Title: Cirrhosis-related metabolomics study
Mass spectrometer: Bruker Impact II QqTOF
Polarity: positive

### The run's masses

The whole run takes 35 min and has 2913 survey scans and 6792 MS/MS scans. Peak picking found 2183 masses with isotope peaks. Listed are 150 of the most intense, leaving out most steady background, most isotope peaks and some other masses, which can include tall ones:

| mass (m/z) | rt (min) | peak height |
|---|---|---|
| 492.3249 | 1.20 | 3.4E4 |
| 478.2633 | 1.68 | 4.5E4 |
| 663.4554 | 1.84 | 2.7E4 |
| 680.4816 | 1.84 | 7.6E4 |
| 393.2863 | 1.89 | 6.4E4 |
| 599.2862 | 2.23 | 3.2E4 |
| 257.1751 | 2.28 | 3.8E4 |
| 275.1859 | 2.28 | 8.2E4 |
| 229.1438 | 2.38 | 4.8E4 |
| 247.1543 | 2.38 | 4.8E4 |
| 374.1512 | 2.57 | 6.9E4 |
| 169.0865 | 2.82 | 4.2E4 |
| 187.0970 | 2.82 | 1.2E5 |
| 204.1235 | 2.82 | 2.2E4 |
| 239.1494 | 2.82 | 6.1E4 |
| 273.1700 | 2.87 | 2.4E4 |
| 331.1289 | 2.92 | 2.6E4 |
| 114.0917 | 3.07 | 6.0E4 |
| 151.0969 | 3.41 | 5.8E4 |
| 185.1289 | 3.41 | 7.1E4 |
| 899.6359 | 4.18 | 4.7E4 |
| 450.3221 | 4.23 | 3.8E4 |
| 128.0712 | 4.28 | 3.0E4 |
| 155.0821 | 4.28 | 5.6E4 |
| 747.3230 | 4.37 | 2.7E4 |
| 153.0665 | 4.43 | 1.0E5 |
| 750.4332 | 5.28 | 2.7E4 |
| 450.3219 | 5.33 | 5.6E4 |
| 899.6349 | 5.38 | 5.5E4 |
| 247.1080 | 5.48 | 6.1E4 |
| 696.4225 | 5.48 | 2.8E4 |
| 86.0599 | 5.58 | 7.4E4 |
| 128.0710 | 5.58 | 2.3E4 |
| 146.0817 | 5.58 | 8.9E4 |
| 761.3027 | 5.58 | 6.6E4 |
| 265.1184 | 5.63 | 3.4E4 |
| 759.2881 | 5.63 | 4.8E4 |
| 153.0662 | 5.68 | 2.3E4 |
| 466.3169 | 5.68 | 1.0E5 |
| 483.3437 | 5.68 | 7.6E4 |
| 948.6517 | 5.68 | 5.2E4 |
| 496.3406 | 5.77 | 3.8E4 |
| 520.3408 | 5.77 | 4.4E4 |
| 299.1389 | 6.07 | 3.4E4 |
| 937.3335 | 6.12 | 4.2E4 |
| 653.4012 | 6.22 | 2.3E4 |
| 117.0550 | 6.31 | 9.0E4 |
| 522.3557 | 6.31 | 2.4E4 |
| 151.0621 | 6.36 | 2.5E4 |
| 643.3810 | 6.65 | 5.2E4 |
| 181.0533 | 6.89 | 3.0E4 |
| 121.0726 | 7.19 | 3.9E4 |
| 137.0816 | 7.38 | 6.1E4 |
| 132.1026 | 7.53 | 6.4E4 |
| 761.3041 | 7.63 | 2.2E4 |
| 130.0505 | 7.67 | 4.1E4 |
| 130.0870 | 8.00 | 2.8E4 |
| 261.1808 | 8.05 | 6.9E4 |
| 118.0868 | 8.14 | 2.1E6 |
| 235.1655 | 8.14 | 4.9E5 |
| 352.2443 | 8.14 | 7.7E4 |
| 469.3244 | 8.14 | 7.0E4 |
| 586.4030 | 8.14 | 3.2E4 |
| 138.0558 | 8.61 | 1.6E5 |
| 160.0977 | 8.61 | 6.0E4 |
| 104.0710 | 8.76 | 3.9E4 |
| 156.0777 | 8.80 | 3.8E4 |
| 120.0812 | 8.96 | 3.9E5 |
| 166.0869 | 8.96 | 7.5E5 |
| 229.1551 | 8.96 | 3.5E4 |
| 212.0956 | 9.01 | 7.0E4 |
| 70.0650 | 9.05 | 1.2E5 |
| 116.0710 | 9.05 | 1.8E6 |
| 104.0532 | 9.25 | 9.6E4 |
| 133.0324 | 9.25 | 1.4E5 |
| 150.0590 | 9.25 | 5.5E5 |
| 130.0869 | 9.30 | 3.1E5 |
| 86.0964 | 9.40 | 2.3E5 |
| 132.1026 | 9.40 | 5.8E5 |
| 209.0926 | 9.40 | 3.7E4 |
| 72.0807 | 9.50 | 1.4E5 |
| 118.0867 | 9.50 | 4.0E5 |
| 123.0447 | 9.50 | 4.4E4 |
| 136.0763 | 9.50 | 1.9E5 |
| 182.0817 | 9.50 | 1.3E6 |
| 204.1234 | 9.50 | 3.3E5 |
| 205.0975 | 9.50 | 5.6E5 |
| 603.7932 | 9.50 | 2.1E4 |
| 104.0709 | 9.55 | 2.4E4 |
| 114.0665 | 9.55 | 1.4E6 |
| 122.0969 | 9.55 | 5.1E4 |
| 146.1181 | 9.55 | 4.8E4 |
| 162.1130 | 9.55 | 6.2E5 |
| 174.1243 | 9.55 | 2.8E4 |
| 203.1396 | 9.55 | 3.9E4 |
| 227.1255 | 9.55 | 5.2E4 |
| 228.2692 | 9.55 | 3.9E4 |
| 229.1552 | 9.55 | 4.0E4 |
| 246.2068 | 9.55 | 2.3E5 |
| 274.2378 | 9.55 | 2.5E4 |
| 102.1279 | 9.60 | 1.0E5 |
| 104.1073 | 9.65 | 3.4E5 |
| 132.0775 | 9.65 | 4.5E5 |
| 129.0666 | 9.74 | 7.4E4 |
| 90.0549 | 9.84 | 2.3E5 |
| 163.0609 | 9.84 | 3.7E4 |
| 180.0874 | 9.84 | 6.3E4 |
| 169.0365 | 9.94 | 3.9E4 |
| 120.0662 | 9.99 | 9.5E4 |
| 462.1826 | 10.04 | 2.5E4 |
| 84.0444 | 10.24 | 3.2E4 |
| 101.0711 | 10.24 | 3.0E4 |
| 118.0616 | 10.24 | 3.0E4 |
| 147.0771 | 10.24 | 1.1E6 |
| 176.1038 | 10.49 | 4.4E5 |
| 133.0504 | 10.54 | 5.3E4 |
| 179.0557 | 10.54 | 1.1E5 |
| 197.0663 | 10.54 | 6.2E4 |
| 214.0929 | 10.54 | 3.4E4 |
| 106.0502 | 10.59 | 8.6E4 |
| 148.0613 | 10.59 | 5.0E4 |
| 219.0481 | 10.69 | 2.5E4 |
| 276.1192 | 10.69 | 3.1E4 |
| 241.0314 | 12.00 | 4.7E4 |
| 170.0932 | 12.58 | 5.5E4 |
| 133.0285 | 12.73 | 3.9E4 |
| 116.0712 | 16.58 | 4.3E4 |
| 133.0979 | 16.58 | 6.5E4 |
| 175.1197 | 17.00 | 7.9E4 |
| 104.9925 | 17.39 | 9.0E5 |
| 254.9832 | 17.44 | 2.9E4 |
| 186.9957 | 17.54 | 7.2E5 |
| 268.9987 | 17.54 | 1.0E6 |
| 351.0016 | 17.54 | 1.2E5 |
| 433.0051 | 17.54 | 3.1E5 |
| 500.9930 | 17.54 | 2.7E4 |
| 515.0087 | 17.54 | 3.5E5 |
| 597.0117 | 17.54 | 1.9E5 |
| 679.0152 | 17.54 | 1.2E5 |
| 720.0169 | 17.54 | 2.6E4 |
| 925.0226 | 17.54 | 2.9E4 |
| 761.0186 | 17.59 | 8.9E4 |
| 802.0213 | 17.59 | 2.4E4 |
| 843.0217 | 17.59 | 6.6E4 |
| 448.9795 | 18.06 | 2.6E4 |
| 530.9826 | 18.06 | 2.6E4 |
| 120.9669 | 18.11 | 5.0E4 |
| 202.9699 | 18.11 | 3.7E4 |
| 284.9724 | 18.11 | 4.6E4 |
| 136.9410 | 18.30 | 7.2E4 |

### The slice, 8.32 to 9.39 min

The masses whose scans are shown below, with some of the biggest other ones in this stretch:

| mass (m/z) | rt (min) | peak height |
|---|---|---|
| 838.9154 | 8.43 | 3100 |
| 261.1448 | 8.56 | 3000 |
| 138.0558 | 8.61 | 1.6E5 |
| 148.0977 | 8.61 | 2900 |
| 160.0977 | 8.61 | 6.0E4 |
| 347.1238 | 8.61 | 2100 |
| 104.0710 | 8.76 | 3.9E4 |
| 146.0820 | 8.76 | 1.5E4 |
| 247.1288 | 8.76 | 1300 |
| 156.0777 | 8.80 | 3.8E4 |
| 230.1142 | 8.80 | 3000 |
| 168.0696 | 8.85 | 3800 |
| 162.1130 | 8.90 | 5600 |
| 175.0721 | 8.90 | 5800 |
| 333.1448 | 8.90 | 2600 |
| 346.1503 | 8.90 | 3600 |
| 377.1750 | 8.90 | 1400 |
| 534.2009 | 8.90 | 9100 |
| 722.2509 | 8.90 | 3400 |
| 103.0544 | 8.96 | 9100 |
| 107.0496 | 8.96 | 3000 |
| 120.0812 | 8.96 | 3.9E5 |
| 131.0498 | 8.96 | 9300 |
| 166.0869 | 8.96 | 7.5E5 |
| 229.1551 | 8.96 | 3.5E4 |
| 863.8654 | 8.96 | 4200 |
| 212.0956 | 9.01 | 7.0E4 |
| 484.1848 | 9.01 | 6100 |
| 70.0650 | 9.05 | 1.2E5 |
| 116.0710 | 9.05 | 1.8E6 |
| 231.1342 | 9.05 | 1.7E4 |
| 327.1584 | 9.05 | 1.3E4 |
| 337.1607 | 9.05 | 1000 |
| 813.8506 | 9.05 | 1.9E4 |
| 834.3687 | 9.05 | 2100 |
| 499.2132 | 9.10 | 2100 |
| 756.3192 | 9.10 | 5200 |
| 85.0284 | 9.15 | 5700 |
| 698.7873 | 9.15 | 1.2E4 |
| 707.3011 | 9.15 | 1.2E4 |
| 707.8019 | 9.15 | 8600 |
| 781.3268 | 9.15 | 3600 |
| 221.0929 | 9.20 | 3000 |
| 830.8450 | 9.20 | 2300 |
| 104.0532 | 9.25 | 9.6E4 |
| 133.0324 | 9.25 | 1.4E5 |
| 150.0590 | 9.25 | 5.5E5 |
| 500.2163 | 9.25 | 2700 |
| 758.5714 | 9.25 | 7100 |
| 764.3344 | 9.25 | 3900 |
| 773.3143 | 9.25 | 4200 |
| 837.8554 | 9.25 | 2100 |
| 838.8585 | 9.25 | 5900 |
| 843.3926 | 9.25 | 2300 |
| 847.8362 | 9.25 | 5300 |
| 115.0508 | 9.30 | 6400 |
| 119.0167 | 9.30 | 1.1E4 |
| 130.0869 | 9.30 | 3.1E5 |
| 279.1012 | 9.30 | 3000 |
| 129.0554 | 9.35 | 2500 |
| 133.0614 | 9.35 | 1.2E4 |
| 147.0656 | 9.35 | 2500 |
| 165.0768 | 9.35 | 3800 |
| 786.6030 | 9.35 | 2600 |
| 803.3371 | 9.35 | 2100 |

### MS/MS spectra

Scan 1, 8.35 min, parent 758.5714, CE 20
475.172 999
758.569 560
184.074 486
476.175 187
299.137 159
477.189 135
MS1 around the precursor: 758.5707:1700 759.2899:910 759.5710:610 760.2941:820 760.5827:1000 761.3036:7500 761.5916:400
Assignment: Composition C42H81NO8P+; not identified further. Much of the strong signal is not assigned to this ion.

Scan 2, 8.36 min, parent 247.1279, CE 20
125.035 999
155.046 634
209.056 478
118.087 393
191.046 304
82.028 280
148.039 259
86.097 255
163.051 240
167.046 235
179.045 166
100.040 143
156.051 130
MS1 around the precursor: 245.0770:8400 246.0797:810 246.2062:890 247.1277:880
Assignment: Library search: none. No confident formula. Losses from the precursor: C5H7NO3 to 118.087. By mass alone: 118.087 C5H12NO2+, 86.097 C5H12N+.

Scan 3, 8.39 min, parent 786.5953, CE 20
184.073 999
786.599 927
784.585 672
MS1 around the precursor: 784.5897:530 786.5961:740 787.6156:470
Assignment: Ion formula probably C44H85NO8P+. This scan alone may not settle the call. (p = 0.79).
Peak formulas, by exact mass: 786.599: precursor; 184.073: C5H15NO4P+

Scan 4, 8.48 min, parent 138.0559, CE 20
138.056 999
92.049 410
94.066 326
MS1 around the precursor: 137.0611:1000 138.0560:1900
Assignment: Composition C7H8NO2+; not identified further. (p = 1.00).
Peak formulas, by exact mass: 138.056: precursor; 94.066: C6H8N+ (loss of CO2); 92.049: C6H6N+ (loss of CH2O2)

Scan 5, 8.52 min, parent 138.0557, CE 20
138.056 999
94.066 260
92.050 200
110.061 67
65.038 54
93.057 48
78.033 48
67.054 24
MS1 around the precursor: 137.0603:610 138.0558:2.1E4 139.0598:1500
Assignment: Composition C7H8NO2+; not identified further. (p = 1.00).
Peak formulas, by exact mass: 138.056: precursor; 110.061: C6H8NO+ (loss of CO); 94.066: C6H8N+ (loss of CO2); 92.050: C6H6N+ (loss of CH2O2); 78.033: C5H4N+ (loss of C2H4O2); 67.054: C5H7+ (loss of C2HNO2); 65.038: C5H5+ (loss of C2H3NO2)

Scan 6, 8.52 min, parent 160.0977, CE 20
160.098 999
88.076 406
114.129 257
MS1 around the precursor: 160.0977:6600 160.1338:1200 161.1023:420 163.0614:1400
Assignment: Composition C7H14NO3+; not identified further. This scan alone may not settle the call. (p = 0.97).
Peak formulas, by exact mass: 160.098: precursor; 88.076: C4H10NO+ (loss of C3H4O2)

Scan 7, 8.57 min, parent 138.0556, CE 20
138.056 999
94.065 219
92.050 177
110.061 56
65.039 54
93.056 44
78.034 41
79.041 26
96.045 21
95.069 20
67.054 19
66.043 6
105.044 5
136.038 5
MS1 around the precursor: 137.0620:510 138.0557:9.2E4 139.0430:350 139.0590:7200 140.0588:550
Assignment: Composition C7H8NO2+; not identified further. (p = 1.00). Class: Pyridines and derivatives.
Peak formulas, by exact mass: 138.056: precursor; 110.061: C6H8NO+ (loss of CO); 96.045: C5H6NO+ (loss of C2H2O); 94.065: C6H8N+ (loss of CO2); 92.050: C6H6N+ (loss of CH2O2); 78.034: C5H4N+ (loss of C2H4O2); 67.054: C5H7+ (loss of C2HNO2); 65.039: C5H5+ (loss of C2H3NO2)

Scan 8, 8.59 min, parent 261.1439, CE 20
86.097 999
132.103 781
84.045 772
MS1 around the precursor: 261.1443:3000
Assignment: Likely formula C11H20N2O5 ([M+H]+, ion C11H21N2O5+). (p = 1.00). Class: Carboxylic acids and derivatives.
Structure candidates for C11H20N2O5 [M+H]+, most likely first: gamma-Glutamylleucine, CC(C)CC(NC(=O)CCC(N)C(=O)O)C(=O)O 0.19; gamma-Glu-Ile, CCC(C)C(NC(=O)CCC(N)C(=O)O)C(=O)O 0.11; Glu-Leu, CC(C)CC(NC(=O)C(N)CCC(=O)O)C(=O)O 0.09; something else 0.61
Peak formulas, by exact mass: 132.103: C6H14NO2+ (loss of C5H7NO3); 86.097: C5H12N+ (loss of C6H9NO5); 84.045: C4H6NO+ (loss of C7H15NO4)

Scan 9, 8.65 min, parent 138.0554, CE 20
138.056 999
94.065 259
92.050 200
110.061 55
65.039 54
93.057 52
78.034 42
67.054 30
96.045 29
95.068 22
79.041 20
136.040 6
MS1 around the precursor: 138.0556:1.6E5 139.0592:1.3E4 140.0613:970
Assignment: Composition C7H8NO2+; not identified further. (p = 1.00).
Peak formulas, by exact mass: 138.056: precursor; 110.061: C6H8NO+ (loss of CO); 96.045: C5H6NO+ (loss of C2H2O); 94.065: C6H8N+ (loss of CO2); 92.050: C6H6N+ (loss of CH2O2); 78.034: C5H4N+ (loss of C2H4O2); 67.054: C5H7+ (loss of C2HNO2); 65.039: C5H5+ (loss of C2H3NO2)

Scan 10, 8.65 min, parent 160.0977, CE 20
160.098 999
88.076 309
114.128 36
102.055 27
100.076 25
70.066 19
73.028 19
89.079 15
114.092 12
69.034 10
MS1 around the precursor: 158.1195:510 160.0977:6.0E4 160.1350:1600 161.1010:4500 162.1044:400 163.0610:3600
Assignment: Likely Betonicine, C[N+]1(C)CC(O)CC1C(=O)[O-] (C7H13NO3, [M+H]+). (p = 0.80).
Structure candidates, most likely first: Betonicine, C[N+]1(C)CC(O)CC1C(=O)[O-] as [M+H]+ 0.80; 4-methyl-1,4-oxazepane-6-carboxylic acid, CN1CCOCC(C(=O)O)C1 as [M+H]+ 0.05; 4-hydroxy-1,1-dimethyl-3-pyrrolidin-1-iumcarboxylic acid, C[N+]1(C)CC(O)C(C(=O)O)C1 as [M]+ 0.04; something else 0.11
Peak formulas, by exact mass: 160.098: precursor; 102.055: C4H8NO2+ (loss of C3H6O); 100.076: C5H10NO+ (loss of C2H4O2); 88.076: C4H10NO+ (loss of C3H4O2); 73.028: C3H5O2+ (loss of C4H9NO); 70.066: C4H8N+ pyrrolinium (proline/pyrrolidine immonium)

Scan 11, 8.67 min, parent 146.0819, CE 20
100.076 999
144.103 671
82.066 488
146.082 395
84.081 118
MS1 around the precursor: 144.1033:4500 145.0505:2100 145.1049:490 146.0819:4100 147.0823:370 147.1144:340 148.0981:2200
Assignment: Likely formula C6H11NO3 ([M+H]+, ion C6H12NO3+). (p = 0.99). Class: Carboxylic acids and derivatives.
Structure candidates for C6H11NO3 [M+H]+, most likely first: O=C(O)C1CCC(O)CN1 0.11; CN1CC(O)CC1C(=O)O 0.10; O=C(O)C1CC(O)CCN1 0.03; something else 0.76
Peak formulas, by exact mass: 146.082: precursor; 100.076: C5H10NO+ (loss of CH2O2); 84.081: C5H10N+ (loss of CH2O3); 82.066: C5H8N+ (loss of CH2O2 + H2O)

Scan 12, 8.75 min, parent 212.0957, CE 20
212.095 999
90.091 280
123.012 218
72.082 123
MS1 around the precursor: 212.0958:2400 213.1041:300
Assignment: Composition C7H18NO4S+; not identified further. (p = 1.00).
Peak formulas, by exact mass: 212.095: precursor; 123.012: C3H7O3S+ (loss of C4H11NO); 90.091: C4H12NO+ (loss of C3H6O3S); 72.082: C4H10N+ (loss of C3H8O4S)

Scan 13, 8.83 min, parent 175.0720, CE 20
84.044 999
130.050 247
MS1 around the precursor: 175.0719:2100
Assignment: Likely formula C6H10N2O4 ([M+H]+, ion C6H11N2O4+). (p = 0.91).
Peak formulas, by exact mass: 130.050: C5H8NO3+ (loss of CH3NO); 84.044: C4H6NO+ (loss of C2H5NO3)

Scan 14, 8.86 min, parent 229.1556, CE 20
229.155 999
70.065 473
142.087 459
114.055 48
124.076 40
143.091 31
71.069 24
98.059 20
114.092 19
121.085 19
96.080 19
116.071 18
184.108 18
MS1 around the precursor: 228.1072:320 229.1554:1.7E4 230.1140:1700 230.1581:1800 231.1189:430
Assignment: Tentatively Tmap, CC(C(=O)N1CCCC1C(=O)[O-])[N+](C)(C)C (C11H21N2O3, [M]+). (p = 0.62).
Structure candidates, most likely first: Tmap, CC(C(=O)N1CCCC1C(=O)[O-])[N+](C)(C)C as [M]+ 0.62; C[N+](C)(C)CCC(=O)N1CCCC1C(=O)O as [M]+ (in silico) 0.03; something else 0.35
Peak formulas, by exact mass: 229.155: precursor; 142.087: C7H12NO2+ (loss of C4H9NO); 124.076: C7H10NO+ (loss of C4H11NO2); 114.092: C6H12NO+ (loss of C5H9NO2); 114.055: C5H8NO2+ (loss of C6H13NO); 98.059: C5H8NO+ (loss of C6H13NO2); 70.065: C4H8N+ (loss of C7H13NO3)

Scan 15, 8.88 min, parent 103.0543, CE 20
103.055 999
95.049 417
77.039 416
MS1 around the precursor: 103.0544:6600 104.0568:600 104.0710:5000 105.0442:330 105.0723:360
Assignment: Composition C8H7+; not identified further.

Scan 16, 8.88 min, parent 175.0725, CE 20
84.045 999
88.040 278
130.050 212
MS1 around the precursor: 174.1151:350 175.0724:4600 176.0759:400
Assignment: Likely formula C6H10N2O4 ([M+H]+, ion C6H11N2O4+). (p = 0.73).
Peak formulas, by exact mass: 130.050: C5H8NO3+ (loss of CH3NO); 88.040: C3H6NO2+ (loss of C3H5NO2); 84.045: C4H6NO+ (loss of C2H5NO3)

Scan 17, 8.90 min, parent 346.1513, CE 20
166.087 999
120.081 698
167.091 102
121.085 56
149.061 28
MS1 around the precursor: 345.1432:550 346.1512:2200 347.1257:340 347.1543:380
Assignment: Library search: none. Formula candidates: C15H24NO8+, score 0.68. Losses from the precursor: C6H12O6 to 166.087. By mass alone: 120.081 C8H10N+.

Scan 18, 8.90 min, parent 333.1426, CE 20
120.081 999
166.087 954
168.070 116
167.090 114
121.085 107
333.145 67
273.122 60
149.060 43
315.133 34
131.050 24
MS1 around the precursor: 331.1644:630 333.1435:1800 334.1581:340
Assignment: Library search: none. Formula candidates: C17H21N2O5+, score 0.17. By mass alone: 120.081 C8H10N+.

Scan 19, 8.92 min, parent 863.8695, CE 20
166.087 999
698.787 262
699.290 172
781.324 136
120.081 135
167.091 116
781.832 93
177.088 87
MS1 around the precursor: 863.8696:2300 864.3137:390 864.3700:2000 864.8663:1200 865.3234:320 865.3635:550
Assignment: Likely multiply charged ion. This ion alone may not settle the call. (p = 0.90) The spectrum may be mixed.

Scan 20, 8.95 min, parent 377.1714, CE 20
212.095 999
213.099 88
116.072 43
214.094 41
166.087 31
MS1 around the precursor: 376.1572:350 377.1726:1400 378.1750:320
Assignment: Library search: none. Formula candidates: C19H25N2O6+, score 0.48.

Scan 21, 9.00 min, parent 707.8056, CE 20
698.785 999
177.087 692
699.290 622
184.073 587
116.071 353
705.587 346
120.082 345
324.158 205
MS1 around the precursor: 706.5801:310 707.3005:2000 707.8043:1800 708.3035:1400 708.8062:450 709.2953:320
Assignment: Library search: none. No confident formula. By mass alone: 120.082 C8H10N+, 116.071 C5H10NO2+. The spectrum may be mixed.

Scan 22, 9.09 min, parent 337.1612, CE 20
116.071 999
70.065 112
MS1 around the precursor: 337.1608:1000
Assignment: Ion formula probably C13H25N2O8+. (p = 0.60).
Structure candidates for C13H24N2O8 [M+H]+, most likely first: CC(=O)NC1C(O)OC(CO)C(O)C1OC(C)CNCC(=O)O 0.43; something else 0.57
Peak formulas, by exact mass: 116.071: C5H10NO2+; 70.065: C4H8N+

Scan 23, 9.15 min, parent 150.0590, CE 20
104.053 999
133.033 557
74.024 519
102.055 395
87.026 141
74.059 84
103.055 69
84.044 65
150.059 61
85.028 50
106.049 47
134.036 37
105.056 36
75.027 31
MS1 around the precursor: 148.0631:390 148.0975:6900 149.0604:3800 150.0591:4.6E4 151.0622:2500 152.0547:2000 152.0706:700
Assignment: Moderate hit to Methionine, CSCCC(N)C(=O)O; C5H11NO2S as [M+H]+. The formula is firmer than the structure. Compound class: Carboxylic acids and derivatives.
Peak formulas, by exact mass: 150.059: precursor; 133.033: C5H9O2S+ (loss of NH3); 104.053: C4H10NS+ (loss of CH2O2); 102.055: C4H8NO2+ (loss of CH4S); 87.026: C4H7S+ (loss of CH5NO2); 85.028: C4H5O2+; 84.044: C4H6NO+; 74.059: C3H8NO+ (loss of C2H4OS); 74.024: C2H4NO2+ (loss of C3H8S)

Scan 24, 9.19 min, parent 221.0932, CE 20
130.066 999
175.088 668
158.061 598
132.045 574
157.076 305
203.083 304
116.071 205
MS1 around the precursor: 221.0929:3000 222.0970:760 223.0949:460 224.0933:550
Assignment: Tentatively Oxindolylalanine, NC(CC1C(=O)Nc2ccccc21)C(=O)O (C11H12N2O3, [M+H]+). (p = 0.62).
Structure candidates for C11H12N2O3 [M+H]+, most likely first: Oxindolylalanine, NC(CC1C(=O)Nc2ccccc21)C(=O)O 0.62; O=C(O)C1CC2c3ccccc3NOC2N1 0.04; 2-(3-amino-2-oxo-3,4-dihydro-1H-quinolin-4-yl)acetic acid, NC1C(=O)Nc2ccccc2C1CC(=O)O 0.04; O=C(O)C1CC2(O)c3ccccc3NC2N1 0.03; something else 0.27
Peak formulas, by exact mass: 203.083: C11H11N2O2+ (loss of H2O); 175.088: C10H11N2O+ (loss of CH2O2); 158.061: C10H8NO+ (loss of CH5NO2); 157.076: C10H9N2+ (loss of CH2O2 + H2O); 132.045: C8H6NO+ (loss of C3H7NO2); 130.066: C9H8N+ (loss of C2H5NO3); 116.071: C5H10NO2+ (loss of C6H3NO)

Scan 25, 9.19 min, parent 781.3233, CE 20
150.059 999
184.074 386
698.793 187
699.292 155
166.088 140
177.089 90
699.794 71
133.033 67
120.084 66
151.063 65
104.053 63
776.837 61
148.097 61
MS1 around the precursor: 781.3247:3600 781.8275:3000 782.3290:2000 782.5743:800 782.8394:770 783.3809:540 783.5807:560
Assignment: Likely multiply charged ion. This ion alone may not settle the call. (p = 0.90)

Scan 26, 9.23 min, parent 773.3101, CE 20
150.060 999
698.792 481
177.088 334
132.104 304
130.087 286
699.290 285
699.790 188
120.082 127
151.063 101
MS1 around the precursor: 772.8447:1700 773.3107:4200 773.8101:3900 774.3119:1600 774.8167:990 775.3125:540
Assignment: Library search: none. No confident formula. By mass alone: 132.104 C6H14NO2+, 120.082 C8H10N+. The spectrum may be mixed.

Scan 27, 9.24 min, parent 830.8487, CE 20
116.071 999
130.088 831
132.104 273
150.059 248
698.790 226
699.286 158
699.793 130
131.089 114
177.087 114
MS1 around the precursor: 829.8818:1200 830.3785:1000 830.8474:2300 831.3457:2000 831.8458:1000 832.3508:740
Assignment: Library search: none. No confident formula. By mass alone: 132.104 C6H14NO2+, 116.071 C5H10NO2+. The spectrum may be mixed.

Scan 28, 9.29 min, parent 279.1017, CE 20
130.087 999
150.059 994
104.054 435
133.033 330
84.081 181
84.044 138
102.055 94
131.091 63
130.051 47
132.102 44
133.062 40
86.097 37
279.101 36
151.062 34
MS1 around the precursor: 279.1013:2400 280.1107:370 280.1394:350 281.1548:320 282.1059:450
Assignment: Tentatively gamma-Glutamylmethionine, CSCCC(NC(=O)CCC(N)C(=O)O)C(=O)O or a related isomer (C10H18N2O5S, [M+H]+). (p = 0.69).
Structure candidates for C10H18N2O5S [M+H]+, most likely first: gamma-Glutamylmethionine, CSCCC(NC(=O)CCC(N)C(=O)O)C(=O)O 0.41; something else 0.59
Peak formulas, by exact mass: 279.101: precursor; 150.059: C5H12NO2S+ (loss of C5H7NO3); 133.033: C5H9O2S+ (loss of C5H10N2O3); 132.102: C6H14NO2+ (loss of C4H5NO3S); 130.087: C6H12NO2+ (loss of C4H7NO3S); 130.051: C5H8NO3+ (loss of C5H11NO2S); 104.054: C4H10NS+ (loss of C6H9NO5); 102.055: C4H8NO2+ (loss of C6H11NO3S); 84.081: C5H10N+ (loss of C5H9NO5S); 84.044: C4H6NO+ (loss of C6H13NO4S)

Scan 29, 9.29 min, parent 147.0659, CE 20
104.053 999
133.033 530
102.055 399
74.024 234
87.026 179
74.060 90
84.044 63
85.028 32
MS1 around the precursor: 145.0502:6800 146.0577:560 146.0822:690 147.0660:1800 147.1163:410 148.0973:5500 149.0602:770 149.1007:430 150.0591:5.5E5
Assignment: Likely formula C6H10O4 ([M+H]+, ion C6H11O4+). Much of the strong signal is not assigned to this ion.

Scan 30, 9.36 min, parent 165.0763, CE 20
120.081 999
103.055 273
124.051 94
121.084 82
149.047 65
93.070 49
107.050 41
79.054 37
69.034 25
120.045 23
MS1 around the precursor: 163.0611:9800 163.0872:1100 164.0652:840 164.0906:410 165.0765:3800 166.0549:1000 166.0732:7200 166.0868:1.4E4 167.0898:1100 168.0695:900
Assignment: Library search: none. No confident formula.

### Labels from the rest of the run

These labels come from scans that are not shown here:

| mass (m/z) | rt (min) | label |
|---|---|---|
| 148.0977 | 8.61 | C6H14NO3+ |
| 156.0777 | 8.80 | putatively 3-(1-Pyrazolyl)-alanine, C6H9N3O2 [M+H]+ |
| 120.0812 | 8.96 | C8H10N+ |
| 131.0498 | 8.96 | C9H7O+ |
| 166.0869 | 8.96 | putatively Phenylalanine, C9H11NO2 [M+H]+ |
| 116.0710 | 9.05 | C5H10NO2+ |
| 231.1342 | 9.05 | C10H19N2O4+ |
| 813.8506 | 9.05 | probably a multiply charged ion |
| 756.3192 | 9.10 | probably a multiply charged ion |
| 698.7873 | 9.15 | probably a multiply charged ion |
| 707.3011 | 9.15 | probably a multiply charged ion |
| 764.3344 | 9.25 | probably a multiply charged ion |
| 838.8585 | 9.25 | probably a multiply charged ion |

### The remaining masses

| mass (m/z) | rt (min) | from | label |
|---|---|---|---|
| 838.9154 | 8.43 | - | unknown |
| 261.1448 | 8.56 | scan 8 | probably C11H20N2O5 [M+H]+ |
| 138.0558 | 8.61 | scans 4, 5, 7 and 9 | C7H8NO2+ |
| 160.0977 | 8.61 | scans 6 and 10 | likely Betonicine, C7H13NO3 [M+H]+ |
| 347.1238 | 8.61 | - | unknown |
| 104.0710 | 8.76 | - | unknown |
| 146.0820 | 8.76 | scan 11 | probably C6H11NO3 [M+H]+ |
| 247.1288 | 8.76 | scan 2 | unknown |
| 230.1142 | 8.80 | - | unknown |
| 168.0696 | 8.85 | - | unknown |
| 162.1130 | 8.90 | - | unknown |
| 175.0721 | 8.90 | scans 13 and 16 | probably C6H10N2O4 [M+H]+ |
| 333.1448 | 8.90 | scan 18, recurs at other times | unknown (perhaps background, or a peak's tail) |
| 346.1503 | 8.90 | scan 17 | unknown |
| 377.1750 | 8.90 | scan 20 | unknown |
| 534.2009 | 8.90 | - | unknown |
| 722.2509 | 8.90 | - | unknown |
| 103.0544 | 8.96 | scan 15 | probably C8H7+ |
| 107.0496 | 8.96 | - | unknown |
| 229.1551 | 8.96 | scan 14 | tentatively Tmap, C11H21N2O3 [M]+ |
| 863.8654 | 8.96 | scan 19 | probably a multiply charged ion |
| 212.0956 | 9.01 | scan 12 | C7H18NO4S+ |
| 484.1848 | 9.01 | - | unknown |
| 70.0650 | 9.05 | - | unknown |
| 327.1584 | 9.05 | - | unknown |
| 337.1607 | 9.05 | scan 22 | tentatively C13H25N2O8+ |
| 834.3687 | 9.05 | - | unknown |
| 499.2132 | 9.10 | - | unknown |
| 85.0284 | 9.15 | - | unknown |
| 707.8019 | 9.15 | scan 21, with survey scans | probably an isotope peak of 707.3011 |
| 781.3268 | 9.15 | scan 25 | probably a multiply charged ion |
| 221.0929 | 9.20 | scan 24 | tentatively Oxindolylalanine, C11H12N2O3 [M+H]+ |
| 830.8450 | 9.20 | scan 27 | unknown |
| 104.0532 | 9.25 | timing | probably an in-source fragment of the molecule that gives 150.0590 (tentatively Methionine or an isomer) |
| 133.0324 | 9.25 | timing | probably [M+H-NH3]+ of the molecule that gives 150.0590 (tentatively Methionine or an isomer) |
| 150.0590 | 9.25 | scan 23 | tentatively Methionine or an isomer, C5H11NO2S [M+H]+ |
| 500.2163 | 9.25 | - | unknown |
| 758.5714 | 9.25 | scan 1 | probably C42H81NO8P+ (the spectrum may be mixed) |
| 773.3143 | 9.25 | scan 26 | unknown |
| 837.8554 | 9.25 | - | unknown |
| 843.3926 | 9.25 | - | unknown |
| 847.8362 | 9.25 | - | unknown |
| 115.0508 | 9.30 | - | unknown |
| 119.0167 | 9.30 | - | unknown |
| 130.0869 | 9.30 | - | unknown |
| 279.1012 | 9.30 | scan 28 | tentatively gamma-Glutamylmethionine or an isomer, C10H18N2O5S [M+H]+ |
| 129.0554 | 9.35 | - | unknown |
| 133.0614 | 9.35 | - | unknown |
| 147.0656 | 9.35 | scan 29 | probably C6H10O4 [M+H]+ (the spectrum may be mixed) |
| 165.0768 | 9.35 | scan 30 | unknown |
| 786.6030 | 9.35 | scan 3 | tentatively C44H85NO8P+ |
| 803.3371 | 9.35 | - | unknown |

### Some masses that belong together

- At 9.25 min, 3 masses probably come from one molecule, tentatively Methionine or an isomer (C5H11NO2S): 150.0590 [M+H]+, 133.0324 [M+H-NH3]+ and 104.0532 fragment.